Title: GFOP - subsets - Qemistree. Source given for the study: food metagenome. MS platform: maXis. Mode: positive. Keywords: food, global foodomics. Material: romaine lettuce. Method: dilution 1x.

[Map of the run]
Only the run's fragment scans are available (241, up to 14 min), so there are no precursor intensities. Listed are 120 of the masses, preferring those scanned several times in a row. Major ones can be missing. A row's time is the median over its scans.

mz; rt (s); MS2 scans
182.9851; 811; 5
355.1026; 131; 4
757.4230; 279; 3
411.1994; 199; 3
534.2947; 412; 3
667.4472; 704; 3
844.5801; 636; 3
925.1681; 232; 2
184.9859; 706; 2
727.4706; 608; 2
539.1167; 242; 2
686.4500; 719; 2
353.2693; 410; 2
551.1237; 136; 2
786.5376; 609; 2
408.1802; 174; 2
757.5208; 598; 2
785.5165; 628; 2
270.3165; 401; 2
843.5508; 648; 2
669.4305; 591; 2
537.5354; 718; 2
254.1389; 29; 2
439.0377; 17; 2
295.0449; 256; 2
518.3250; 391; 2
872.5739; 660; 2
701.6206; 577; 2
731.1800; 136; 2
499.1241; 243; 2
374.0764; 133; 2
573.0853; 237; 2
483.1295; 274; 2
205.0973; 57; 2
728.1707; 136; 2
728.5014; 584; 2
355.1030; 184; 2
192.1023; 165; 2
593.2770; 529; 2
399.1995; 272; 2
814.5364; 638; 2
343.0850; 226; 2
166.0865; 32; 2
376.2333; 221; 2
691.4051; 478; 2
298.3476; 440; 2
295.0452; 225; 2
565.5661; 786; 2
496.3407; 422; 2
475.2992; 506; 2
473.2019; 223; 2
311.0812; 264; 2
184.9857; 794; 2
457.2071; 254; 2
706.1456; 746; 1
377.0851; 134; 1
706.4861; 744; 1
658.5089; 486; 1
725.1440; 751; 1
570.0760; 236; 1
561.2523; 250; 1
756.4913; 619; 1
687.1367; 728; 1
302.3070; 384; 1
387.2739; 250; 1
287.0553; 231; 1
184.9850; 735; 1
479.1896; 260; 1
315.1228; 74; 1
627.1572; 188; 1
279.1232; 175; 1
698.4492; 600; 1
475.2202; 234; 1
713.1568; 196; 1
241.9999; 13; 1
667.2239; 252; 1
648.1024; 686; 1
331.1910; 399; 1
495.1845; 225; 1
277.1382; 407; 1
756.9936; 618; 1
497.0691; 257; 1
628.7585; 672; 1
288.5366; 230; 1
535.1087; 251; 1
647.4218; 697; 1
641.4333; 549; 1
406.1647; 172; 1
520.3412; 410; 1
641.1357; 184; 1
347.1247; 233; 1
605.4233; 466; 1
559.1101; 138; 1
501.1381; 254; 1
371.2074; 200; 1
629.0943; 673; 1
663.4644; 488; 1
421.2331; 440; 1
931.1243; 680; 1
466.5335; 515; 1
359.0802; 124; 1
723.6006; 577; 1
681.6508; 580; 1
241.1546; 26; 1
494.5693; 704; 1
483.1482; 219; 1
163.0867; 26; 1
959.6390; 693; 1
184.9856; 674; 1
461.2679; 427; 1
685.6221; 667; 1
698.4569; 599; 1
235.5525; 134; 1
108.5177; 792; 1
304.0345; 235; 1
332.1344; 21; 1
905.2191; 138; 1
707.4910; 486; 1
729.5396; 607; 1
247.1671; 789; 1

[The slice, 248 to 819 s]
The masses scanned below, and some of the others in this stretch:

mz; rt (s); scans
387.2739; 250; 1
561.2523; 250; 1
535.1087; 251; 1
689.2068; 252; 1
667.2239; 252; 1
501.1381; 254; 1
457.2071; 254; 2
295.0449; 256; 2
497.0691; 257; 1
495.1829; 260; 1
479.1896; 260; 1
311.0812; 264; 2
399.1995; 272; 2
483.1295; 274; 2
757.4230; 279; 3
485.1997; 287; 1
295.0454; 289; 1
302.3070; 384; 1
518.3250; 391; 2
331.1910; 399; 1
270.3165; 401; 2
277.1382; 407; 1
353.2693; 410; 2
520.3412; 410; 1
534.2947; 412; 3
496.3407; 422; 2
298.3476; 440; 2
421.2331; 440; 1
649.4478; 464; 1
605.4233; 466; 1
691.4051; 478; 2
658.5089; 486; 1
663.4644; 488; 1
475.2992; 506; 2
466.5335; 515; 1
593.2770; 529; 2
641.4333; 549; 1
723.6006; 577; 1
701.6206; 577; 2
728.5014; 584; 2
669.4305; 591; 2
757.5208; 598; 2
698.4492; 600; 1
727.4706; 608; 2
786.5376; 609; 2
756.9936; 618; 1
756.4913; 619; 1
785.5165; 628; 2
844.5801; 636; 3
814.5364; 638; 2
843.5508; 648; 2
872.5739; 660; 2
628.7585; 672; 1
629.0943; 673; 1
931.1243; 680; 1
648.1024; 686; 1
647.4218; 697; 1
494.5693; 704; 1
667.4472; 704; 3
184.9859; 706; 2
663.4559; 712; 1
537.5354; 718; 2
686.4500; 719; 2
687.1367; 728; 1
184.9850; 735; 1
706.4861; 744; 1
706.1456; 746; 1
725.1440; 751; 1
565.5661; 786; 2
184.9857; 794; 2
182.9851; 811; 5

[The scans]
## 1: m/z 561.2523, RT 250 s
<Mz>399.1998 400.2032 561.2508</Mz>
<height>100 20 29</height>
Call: Ion C24H42NaO13+, likely [M+Na]+ of C24H42O13; structure open. Estimated probability 0.83.
Fragment ions: 399.1998 C18H32NaO8+ loss of C6H10O5; 561.2508 C24H42NaO13+ (precursor)

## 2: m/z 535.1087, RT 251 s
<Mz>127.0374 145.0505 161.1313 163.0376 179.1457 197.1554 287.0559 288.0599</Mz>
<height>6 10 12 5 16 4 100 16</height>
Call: Ion C24H23O14+, likely [M+H]+ of C24H22O14; structure open. This scan alone may not settle the call. Estimated probability 0.91.
Fragment ions: 145.0505 C6H9O4+; 287.0559 C15H11O6+

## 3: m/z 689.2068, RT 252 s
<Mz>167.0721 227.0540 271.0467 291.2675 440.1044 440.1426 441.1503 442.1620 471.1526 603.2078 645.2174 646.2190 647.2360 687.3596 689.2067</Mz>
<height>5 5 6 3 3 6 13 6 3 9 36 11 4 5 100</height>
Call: Ion C31H38NaO16+, likely [M+Na]+ of C31H38O16; structure open.

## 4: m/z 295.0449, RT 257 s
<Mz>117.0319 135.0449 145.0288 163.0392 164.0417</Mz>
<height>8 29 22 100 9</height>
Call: Composition C13H11O8+; not identified further. Estimated probability 1.00. Likely class: Cinnamic acids and derivatives.
Fragment ions: 135.0449 C8H7O2+ loss of C5H4O6; 145.0288 C9H5O2+ loss of C4H6O6; 163.0392 C9H7O3+ loss of C4H4O5

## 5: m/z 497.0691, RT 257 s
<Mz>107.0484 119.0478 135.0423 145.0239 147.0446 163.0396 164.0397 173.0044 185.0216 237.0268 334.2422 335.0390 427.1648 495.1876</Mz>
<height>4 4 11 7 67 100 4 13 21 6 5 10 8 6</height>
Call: [M+Na]+ of C22H18O12; best candidate, uncertain: Chicoric acid, O=C(C=Cc1ccc(O)c(O)c1)OC(C(=O)O)C(OC(=O)C=Cc1ccc(O)c(O)c1)C(=O)O. Estimated probability 0.64. Likely class: Carboxylic acids and derivatives.
Candidates for C22H18O12 [M+Na]+, with the chance of each: Chicoric acid, O=C(C=Cc1ccc(O)c(O)c1)OC(C(=O)O)C(OC(=O)C=Cc1ccc(O)c(O)c1)C(=O)O, p=0.64; something else, p=0.36
Fragment ions: 107.0484 C7H7O+; 119.0478 C6H8NaO+; 135.0423 C6H8NaO2+; 147.0446 C9H7O2+; 163.0396 C9H7O3+; 185.0216 C9H6NaO3+; 335.0390 C15H11O9+ loss of C7H7NaO3

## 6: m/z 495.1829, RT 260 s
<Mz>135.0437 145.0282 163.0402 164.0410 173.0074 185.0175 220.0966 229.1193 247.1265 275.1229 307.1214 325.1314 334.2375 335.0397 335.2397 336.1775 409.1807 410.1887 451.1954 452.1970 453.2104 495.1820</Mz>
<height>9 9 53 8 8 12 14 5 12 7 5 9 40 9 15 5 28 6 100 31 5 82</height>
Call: Tentative composition C22H32NaO11+. This scan alone may not settle the call.

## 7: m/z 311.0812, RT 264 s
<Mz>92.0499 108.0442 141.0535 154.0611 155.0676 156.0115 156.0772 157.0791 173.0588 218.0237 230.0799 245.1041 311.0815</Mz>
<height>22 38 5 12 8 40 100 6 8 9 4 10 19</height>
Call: [M+H]+ of C12H14N4O4S, probably Sulfadimethoxine, COc1cc(NS(=O)(=O)c2ccc(N)cc2)nc(OC)n1. Estimated probability 0.79. Likely class: Benzene and substituted derivatives.
Candidates for C12H14N4O4S [M+H]+, with the chance of each: Sulfadimethoxine, COc1cc(NS(=O)(=O)c2ccc(N)cc2)nc(OC)n1, p=0.79; sulphamoprine, COc1cc(OC)nc(NS(=O)(=O)c2ccc(N)cc2)n1, p=0.09; Sulfadoxine, COc1ncnc(NS(=O)(=O)c2ccc(N)cc2)c1OC, p=0.05; something else, p=0.07
Fragment ions: 92.0499 C6H6N+ from *c1ccc(N)cc1; 108.0442 C6H6NO+; 154.0611 C6H8N3O2+ from *Nc1cc(OC)nc(OC)n1; 156.0115 C6H6NO2S+ from *S(=O)(=O)c1ccc(N)cc1; 156.0772 C6H10N3O2+ from *Nc1cc(OC)nc(OC)n1; 218.0237 C6H8N3O4S+ from *S(=O)(=O)Nc1cc(OC)nc(OC)n1; 245.1041 C12H13N4O2+ loss of H2O2S; 311.0815 C12H15N4O4S+ (precursor)

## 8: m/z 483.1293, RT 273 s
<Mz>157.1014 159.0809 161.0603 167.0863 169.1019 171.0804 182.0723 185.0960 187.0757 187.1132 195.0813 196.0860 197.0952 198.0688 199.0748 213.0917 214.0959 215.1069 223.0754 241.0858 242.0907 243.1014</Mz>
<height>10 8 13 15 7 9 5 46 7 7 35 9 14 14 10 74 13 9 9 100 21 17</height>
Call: Likely lactucopicrin, C=C1C(=O)OC2C3C(COC(=O)C(=O)O)=CC(=O)C3=C(C)CC(OC(=O)Cc3ccc(O)cc3)C12 or a close isomer (C25H22O10, [M+H]+). Estimated probability 0.80.
Candidates for C25H22O10 [M+H]+, with the chance of each: lactucopicrin, C=C1C(=O)OC2C3C(COC(=O)C(=O)O)=CC(=O)C3=C(C)CC(OC(=O)Cc3ccc(O)cc3)C12, p=0.48; something else, p=0.52
Fragment ions: 157.1014 C12H13+; 159.0809 C11H11O+; 161.0603 C10H9O2+; 167.0863 C13H11+; 169.1019 C13H13+; 171.0804 C12H11O+; 185.0960 C13H13O+; 187.0757 C12H11O2+; 195.0813 C14H11O+; 199.0748 C13H11O2+; 213.0917 C14H13O2+; 215.1069 C14H15O2+; 223.0754 C15H11O2+; 241.0858 C15H13O3+; 243.1014 C15H15O3+

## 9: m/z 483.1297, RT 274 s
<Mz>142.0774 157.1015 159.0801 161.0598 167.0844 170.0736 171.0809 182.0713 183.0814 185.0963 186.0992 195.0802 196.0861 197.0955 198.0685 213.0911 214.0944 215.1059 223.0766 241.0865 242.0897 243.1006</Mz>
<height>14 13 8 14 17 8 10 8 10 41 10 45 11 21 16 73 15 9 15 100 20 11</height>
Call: Likely lactucopicrin, C=C1C(=O)OC2C3C(COC(=O)C(=O)O)=CC(=O)C3=C(C)CC(OC(=O)Cc3ccc(O)cc3)C12 or a close isomer (C25H22O10, [M+H]+). Estimated probability 0.80.
Candidates for C25H22O10 [M+H]+, with the chance of each: lactucopicrin, C=C1C(=O)OC2C3C(COC(=O)C(=O)O)=CC(=O)C3=C(C)CC(OC(=O)Cc3ccc(O)cc3)C12, p=0.48; something else, p=0.52
Fragment ions: 142.0774 C11H10+•; 157.1015 C12H13+; 159.0801 C11H11O+; 161.0598 C10H9O2+; 171.0809 C12H11O+; 183.0814 C13H11O+; 185.0963 C13H13O+; 195.0802 C14H11O+; 197.0955 C14H13O+; 198.0685 C13H10O2+•; 213.0911 C14H13O2+; 215.1059 C14H15O2+; 241.0865 C15H13O3+

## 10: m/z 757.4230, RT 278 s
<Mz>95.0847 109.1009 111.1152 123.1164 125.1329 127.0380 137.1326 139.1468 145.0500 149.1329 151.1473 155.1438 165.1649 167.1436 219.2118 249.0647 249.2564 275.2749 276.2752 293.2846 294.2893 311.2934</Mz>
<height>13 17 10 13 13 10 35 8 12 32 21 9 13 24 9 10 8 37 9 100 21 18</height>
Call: By mass alone: 167.1436 C11H19O+, 149.1329 C11H17+, 145.0500 C6H9O4+, 137.1326 C10H17+, 125.1329 C9H17+, 123.1164 C9H15+, 109.1009 C8H13+. No confident formula. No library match.

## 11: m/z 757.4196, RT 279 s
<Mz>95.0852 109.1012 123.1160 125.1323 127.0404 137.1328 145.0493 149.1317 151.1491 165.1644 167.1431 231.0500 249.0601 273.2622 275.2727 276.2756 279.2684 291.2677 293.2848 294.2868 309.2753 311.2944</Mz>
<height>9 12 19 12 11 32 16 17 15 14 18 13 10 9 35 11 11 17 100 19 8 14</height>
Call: By mass alone: 167.1431 C11H19O+, 165.1644 C12H21+, 137.1328 C10H17+, 125.1323 C9H17+, 109.1012 C8H13+, 95.0852 C7H11+. No confident formula. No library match.

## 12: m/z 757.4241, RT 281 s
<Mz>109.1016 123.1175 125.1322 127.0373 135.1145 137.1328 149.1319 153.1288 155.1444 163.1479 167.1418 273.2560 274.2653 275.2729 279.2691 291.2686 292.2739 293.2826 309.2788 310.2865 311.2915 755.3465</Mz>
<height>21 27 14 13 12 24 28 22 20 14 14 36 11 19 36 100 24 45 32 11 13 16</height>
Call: By mass alone: 163.1479 C12H19+, 137.1328 C10H17+, 125.1322 C9H17+, 109.1016 C8H13+. No confident formula. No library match.

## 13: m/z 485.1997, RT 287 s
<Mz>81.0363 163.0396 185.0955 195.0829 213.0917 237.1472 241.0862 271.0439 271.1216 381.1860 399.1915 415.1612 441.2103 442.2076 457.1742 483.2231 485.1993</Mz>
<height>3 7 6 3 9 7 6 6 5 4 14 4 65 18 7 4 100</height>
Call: Tentative composition C21H34NaO11+. Estimated probability 0.56.
Fragment ions: 163.0396 C9H7O3+; 185.0955 C13H13O+; 213.0917 C14H13O2+; 237.1472 C12H22NaO3+; 241.0862 C15H13O3+; 415.1612 C19H27O10+; 441.2103 C20H34NaO9+ loss of CO2; 485.1993 C21H34NaO11+ (precursor)

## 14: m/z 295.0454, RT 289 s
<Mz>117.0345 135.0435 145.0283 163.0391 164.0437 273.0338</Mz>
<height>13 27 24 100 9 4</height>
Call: Composition C13H11O8+; not identified further. Estimated probability 1.00. Likely class: Cinnamic acids and derivatives.
Fragment ions: 117.0345 C8H5O+ loss of C5H6O7; 135.0435 C8H7O2+ loss of C5H4O6; 145.0283 C9H5O2+ loss of C4H6O6; 163.0391 C9H7O3+ loss of C4H4O5

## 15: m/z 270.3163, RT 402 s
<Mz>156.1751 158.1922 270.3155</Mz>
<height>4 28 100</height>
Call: Composition C18H40N+; not identified further. This scan alone may not settle the call.

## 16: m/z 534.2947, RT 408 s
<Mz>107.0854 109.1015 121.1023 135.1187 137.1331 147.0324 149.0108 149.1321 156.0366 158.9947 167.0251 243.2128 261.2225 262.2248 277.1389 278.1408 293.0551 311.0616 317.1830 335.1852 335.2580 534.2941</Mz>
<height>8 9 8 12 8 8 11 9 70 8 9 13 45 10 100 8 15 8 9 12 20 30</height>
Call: By mass alone: 149.1321 C11H17+, 137.1331 C10H17+, 109.1015 C8H13+, 107.0854 C8H11+. No confident formula. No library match.

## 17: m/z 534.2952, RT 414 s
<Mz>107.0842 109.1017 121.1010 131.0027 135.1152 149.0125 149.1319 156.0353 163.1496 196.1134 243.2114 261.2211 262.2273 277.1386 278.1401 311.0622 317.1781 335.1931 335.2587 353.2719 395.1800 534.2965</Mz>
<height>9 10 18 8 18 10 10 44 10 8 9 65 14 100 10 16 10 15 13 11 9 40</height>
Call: By mass alone: 121.1010 C9H13+, 109.1017 C8H13+. No confident formula. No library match.

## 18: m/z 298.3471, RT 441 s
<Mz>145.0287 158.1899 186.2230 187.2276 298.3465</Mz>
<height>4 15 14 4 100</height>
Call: Composition C20H44N+; not identified further.

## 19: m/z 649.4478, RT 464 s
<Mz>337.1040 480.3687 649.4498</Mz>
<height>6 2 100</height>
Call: Tentative composition C36H64NaO8+. The selected precursor is its M+2 isotope peak.

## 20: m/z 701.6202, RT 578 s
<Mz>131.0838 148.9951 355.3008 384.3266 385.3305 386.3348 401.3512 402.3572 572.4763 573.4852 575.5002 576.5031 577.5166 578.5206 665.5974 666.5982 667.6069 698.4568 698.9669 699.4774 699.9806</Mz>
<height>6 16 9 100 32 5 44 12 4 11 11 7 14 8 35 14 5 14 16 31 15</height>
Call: Tentative composition C44H81N2O4+. This scan alone may not settle the call.

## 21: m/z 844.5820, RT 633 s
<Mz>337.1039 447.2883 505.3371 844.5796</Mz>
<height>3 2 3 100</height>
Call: Tentative composition C47H84NNaO8P+. Estimated probability 0.86. Likely class: Glycerophospholipids. This ion alone may not settle the call.

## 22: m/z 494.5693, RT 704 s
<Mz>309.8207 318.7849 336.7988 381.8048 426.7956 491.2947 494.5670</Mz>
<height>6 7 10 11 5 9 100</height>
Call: Reads as inorganic or metal-containing ion. Estimated probability 0.80.

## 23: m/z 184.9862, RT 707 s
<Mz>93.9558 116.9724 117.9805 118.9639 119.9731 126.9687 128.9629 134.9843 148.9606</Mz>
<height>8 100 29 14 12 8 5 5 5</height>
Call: Reads as inorganic or metal-containing ion. Estimated probability 0.80.

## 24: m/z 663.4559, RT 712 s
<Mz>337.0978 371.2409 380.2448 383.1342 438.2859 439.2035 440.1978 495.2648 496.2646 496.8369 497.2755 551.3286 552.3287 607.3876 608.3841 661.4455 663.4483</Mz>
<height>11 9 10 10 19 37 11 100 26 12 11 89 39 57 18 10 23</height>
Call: [M+H]+ of C42H63O4P, probably Tris(2,4-di-tert-butylphenyl)phosphate, CC(C)(C)c1ccc(OP(=O)(Oc2ccc(C(C)(C)C)cc2C(C)(C)C)Oc2ccc(C(C)(C)C)cc2C(C)(C)C)c(C(C)(C)C)c1. Estimated probability 0.82. Likely class: Organic phosphoric acids and derivatives.
Candidates for C42H63O4P [M+H]+, with the chance of each: Tris(2,4-di-tert-butylphenyl)phosphate, CC(C)(C)c1ccc(OP(=O)(Oc2ccc(C(C)(C)C)cc2C(C)(C)C)Oc2ccc(C(C)(C)C)cc2C(C)(C)C)c(C(C)(C)C)c1, p=0.82; something else, p=0.18
Fragment ions: 337.0978 C20H18O3P+; 439.2035 C26H32O4P+; 495.2648 C30H40O4P+ loss of C12H24; 551.3286 C34H48O4P+ loss of C8H16

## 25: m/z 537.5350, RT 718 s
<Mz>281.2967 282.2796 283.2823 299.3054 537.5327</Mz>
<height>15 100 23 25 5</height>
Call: Tentatively N-[2-(hexadecanoylamino)ethyl]hexadecanamide, CCCCCCCCCCCCCCCC(=O)NCCNC(=O)CCCCCCCCCCCCCCC or a related isomer (C34H68N2O2, [M+H]+). This scan alone may not settle the call. Estimated probability 0.56.
Fragment ions: 282.2796 C18H36NO+; 299.3054 C18H39N2O+; 537.5327 C34H69N2O2+ (precursor)

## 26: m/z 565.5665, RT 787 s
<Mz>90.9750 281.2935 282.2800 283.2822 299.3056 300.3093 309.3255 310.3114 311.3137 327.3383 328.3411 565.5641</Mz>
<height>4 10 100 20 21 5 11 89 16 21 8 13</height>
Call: Tentatively N-[2-(hexadecanoylamino)ethyl]octadecanamide, CCCCCCCCCCCCCCCCCC(=O)NCCNC(=O)CCCCCCCCCCCCCCC or a related isomer (C36H72N2O2, [M+H]+). Estimated probability 0.63. Likely class: Fatty Acyls.
Fragment ions: 282.2800 C18H36NO+; 299.3056 C18H39N2O+; 309.3255 C20H41N2+; 310.3114 C20H40NO+; 327.3383 C20H43N2O+; 565.5641 C36H73N2O2+ (precursor)

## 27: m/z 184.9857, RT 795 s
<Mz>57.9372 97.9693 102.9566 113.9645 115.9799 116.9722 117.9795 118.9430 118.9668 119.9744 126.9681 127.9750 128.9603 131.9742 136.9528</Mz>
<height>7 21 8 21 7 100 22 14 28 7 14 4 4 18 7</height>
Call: Reads as inorganic or metal-containing ion. Estimated probability 0.80.

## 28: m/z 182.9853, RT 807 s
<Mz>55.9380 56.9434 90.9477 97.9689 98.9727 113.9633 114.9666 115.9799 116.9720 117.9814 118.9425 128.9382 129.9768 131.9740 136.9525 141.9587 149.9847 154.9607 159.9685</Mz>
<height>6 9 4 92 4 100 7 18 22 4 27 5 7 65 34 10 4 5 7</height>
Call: Reads as inorganic or metal-containing ion. Estimated probability 0.80.

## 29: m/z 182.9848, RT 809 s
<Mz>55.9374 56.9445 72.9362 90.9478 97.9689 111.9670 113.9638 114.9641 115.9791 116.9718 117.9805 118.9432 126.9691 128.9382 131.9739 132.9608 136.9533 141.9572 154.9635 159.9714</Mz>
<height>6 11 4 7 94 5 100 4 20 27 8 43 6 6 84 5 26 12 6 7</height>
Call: Reads as inorganic or metal-containing ion. Estimated probability 0.80.

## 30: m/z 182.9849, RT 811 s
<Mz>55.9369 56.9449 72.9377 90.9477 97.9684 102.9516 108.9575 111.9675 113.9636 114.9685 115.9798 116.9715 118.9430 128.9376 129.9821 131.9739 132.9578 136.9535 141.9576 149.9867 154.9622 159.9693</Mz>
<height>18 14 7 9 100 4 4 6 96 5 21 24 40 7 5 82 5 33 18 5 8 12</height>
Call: Reads as inorganic or metal-containing ion. Estimated probability 0.80.

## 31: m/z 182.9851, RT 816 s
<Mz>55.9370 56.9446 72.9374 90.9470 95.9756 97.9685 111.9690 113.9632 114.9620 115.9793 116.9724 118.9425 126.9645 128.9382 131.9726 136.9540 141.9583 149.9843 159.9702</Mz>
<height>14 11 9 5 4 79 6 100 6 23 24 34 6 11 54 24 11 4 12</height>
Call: Reads as inorganic or metal-containing ion. Estimated probability 0.80.

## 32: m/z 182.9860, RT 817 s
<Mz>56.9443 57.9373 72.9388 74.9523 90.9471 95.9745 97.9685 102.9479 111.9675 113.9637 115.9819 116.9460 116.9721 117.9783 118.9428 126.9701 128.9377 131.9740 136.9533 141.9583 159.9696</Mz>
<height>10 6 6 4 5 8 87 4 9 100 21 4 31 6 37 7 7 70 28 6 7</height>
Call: Reads as inorganic or metal-containing ion. Estimated probability 0.80.

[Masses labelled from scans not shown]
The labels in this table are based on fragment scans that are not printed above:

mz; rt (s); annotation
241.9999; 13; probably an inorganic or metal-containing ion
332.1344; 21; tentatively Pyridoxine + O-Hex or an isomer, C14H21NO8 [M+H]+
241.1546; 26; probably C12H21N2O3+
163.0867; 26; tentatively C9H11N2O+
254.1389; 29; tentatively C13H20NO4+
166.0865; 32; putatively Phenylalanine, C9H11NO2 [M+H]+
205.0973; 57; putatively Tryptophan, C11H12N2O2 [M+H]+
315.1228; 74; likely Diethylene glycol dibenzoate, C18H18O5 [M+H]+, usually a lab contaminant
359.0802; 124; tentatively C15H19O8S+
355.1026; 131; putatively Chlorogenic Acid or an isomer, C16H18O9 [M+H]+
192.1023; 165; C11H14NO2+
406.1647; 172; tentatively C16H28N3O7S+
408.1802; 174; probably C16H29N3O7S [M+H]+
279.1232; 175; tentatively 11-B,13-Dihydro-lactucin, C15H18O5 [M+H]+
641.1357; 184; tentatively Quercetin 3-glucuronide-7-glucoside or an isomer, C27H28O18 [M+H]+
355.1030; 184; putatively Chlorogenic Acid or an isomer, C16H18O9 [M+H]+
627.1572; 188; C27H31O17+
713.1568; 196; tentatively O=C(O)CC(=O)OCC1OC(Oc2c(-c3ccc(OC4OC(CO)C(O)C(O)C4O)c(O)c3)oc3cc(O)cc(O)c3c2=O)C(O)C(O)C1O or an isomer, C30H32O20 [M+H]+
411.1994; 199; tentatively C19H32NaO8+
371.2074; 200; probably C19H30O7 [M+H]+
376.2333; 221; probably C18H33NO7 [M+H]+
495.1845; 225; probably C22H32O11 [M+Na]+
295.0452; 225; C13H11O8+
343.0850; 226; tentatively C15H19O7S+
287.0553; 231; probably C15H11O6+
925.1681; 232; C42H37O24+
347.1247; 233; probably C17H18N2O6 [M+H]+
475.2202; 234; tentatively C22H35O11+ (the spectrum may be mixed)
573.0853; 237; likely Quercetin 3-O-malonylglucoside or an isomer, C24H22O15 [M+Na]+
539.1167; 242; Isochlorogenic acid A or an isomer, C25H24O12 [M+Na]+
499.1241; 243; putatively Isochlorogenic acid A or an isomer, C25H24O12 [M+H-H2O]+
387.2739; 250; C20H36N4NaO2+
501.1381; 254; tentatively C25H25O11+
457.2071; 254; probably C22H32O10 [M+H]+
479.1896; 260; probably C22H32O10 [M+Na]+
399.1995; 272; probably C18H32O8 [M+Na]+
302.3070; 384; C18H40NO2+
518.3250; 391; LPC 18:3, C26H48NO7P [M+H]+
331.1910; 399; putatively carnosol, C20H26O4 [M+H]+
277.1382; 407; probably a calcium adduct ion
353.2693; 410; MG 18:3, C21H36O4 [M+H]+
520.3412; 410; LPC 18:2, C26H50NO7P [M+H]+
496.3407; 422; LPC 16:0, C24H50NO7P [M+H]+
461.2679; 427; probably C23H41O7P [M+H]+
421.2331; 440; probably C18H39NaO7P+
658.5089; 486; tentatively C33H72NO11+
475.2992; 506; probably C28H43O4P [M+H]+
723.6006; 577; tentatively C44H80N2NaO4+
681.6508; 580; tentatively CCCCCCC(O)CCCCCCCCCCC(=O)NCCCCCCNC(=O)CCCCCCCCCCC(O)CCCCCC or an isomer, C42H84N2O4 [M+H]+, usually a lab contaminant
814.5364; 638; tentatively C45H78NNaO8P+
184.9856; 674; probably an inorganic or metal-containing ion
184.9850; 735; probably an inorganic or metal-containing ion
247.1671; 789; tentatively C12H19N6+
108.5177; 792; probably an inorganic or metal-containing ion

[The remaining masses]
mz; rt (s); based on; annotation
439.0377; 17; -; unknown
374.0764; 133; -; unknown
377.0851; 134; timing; probably [M+Na]+ of the molecule that gives 355.1026 (putatively Chlorogenic Acid or an isomer)
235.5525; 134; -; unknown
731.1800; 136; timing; probably [2M+Na]+ of the molecule that gives 355.1026 (putatively Chlorogenic Acid or an isomer)
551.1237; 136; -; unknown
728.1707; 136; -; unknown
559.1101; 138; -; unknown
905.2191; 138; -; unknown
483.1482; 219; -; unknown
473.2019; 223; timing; probably [M+H]+ of the molecule that gives 495.1845 (C22H32O11)
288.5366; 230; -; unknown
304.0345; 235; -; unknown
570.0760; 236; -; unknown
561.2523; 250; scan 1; probably C24H42O13 [M+Na]+
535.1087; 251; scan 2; probably C24H22O14 [M+H]+
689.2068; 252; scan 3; probably C31H38O16 [M+Na]+
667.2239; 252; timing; probably [M+H]+ of the molecule that gives 689.2068 (C31H38O16)
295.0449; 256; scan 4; C13H11O8+
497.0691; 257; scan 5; tentatively Chicoric acid, C22H18O12 [M+Na]+
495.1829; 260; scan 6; tentatively C22H32NaO11+
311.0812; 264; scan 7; likely Sulfadimethoxine, C12H14N4O4S [M+H]+, often an added standard
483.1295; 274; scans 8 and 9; likely lactucopicrin or an isomer, C25H22O10 [M+H]+
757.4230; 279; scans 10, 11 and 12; unknown
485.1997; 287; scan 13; tentatively C21H34NaO11+
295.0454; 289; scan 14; C13H11O8+
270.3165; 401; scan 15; probably C18H40N+
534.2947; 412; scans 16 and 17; unknown
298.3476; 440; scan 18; probably C20H44N+
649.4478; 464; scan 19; perhaps an isotope peak of C36H64NaO8+
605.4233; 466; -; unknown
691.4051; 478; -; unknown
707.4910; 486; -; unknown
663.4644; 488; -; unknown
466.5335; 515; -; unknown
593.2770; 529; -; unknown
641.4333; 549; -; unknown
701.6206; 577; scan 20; tentatively C44H81N2O4+
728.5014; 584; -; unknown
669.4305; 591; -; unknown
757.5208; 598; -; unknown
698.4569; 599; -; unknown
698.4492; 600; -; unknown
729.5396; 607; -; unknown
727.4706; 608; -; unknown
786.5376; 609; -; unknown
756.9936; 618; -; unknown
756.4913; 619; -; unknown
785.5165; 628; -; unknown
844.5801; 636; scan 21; tentatively C47H84NNaO8P+
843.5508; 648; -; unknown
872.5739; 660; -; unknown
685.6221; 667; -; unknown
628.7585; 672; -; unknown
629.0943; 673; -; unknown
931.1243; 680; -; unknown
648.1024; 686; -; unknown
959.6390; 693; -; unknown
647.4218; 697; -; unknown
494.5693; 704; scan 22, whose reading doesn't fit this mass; unknown
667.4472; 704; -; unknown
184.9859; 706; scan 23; probably an inorganic or metal-containing ion
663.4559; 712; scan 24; likely Tris(2,4-di-tert-butylphenyl)phosphate, C42H63O4P [M+H]+, usually a lab contaminant
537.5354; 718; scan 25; tentatively N-[2-(hexadecanoylamino)ethyl]hexadecanamide or an isomer, C34H68N2O2 [M+H]+, usually a lab contaminant
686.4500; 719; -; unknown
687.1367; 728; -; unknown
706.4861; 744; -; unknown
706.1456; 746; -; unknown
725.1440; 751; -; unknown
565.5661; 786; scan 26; tentatively N-[2-(hexadecanoylamino)ethyl]octadecanamide or an isomer, C36H72N2O2 [M+H]+, usually a lab contaminant
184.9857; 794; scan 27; probably an inorganic or metal-containing ion
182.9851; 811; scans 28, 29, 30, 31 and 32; probably an inorganic or metal-containing ion

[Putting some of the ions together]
- At 131 s, 3 masses probably come from one molecule, putatively Chlorogenic Acid or an isomer (C16H18O9): 355.1026 [M+H]+, 377.0851 [M+Na]+ and 731.1800 [2M+Na]+.
- At 225 s, 2 masses probably come from one molecule, C22H32O11: 495.1845 [M+Na]+ and 473.2019 [M+H]+.
- At 252 s, 2 masses probably come from one molecule, C31H38O16: 689.2068 [M+Na]+ and 667.2239 [M+H]+.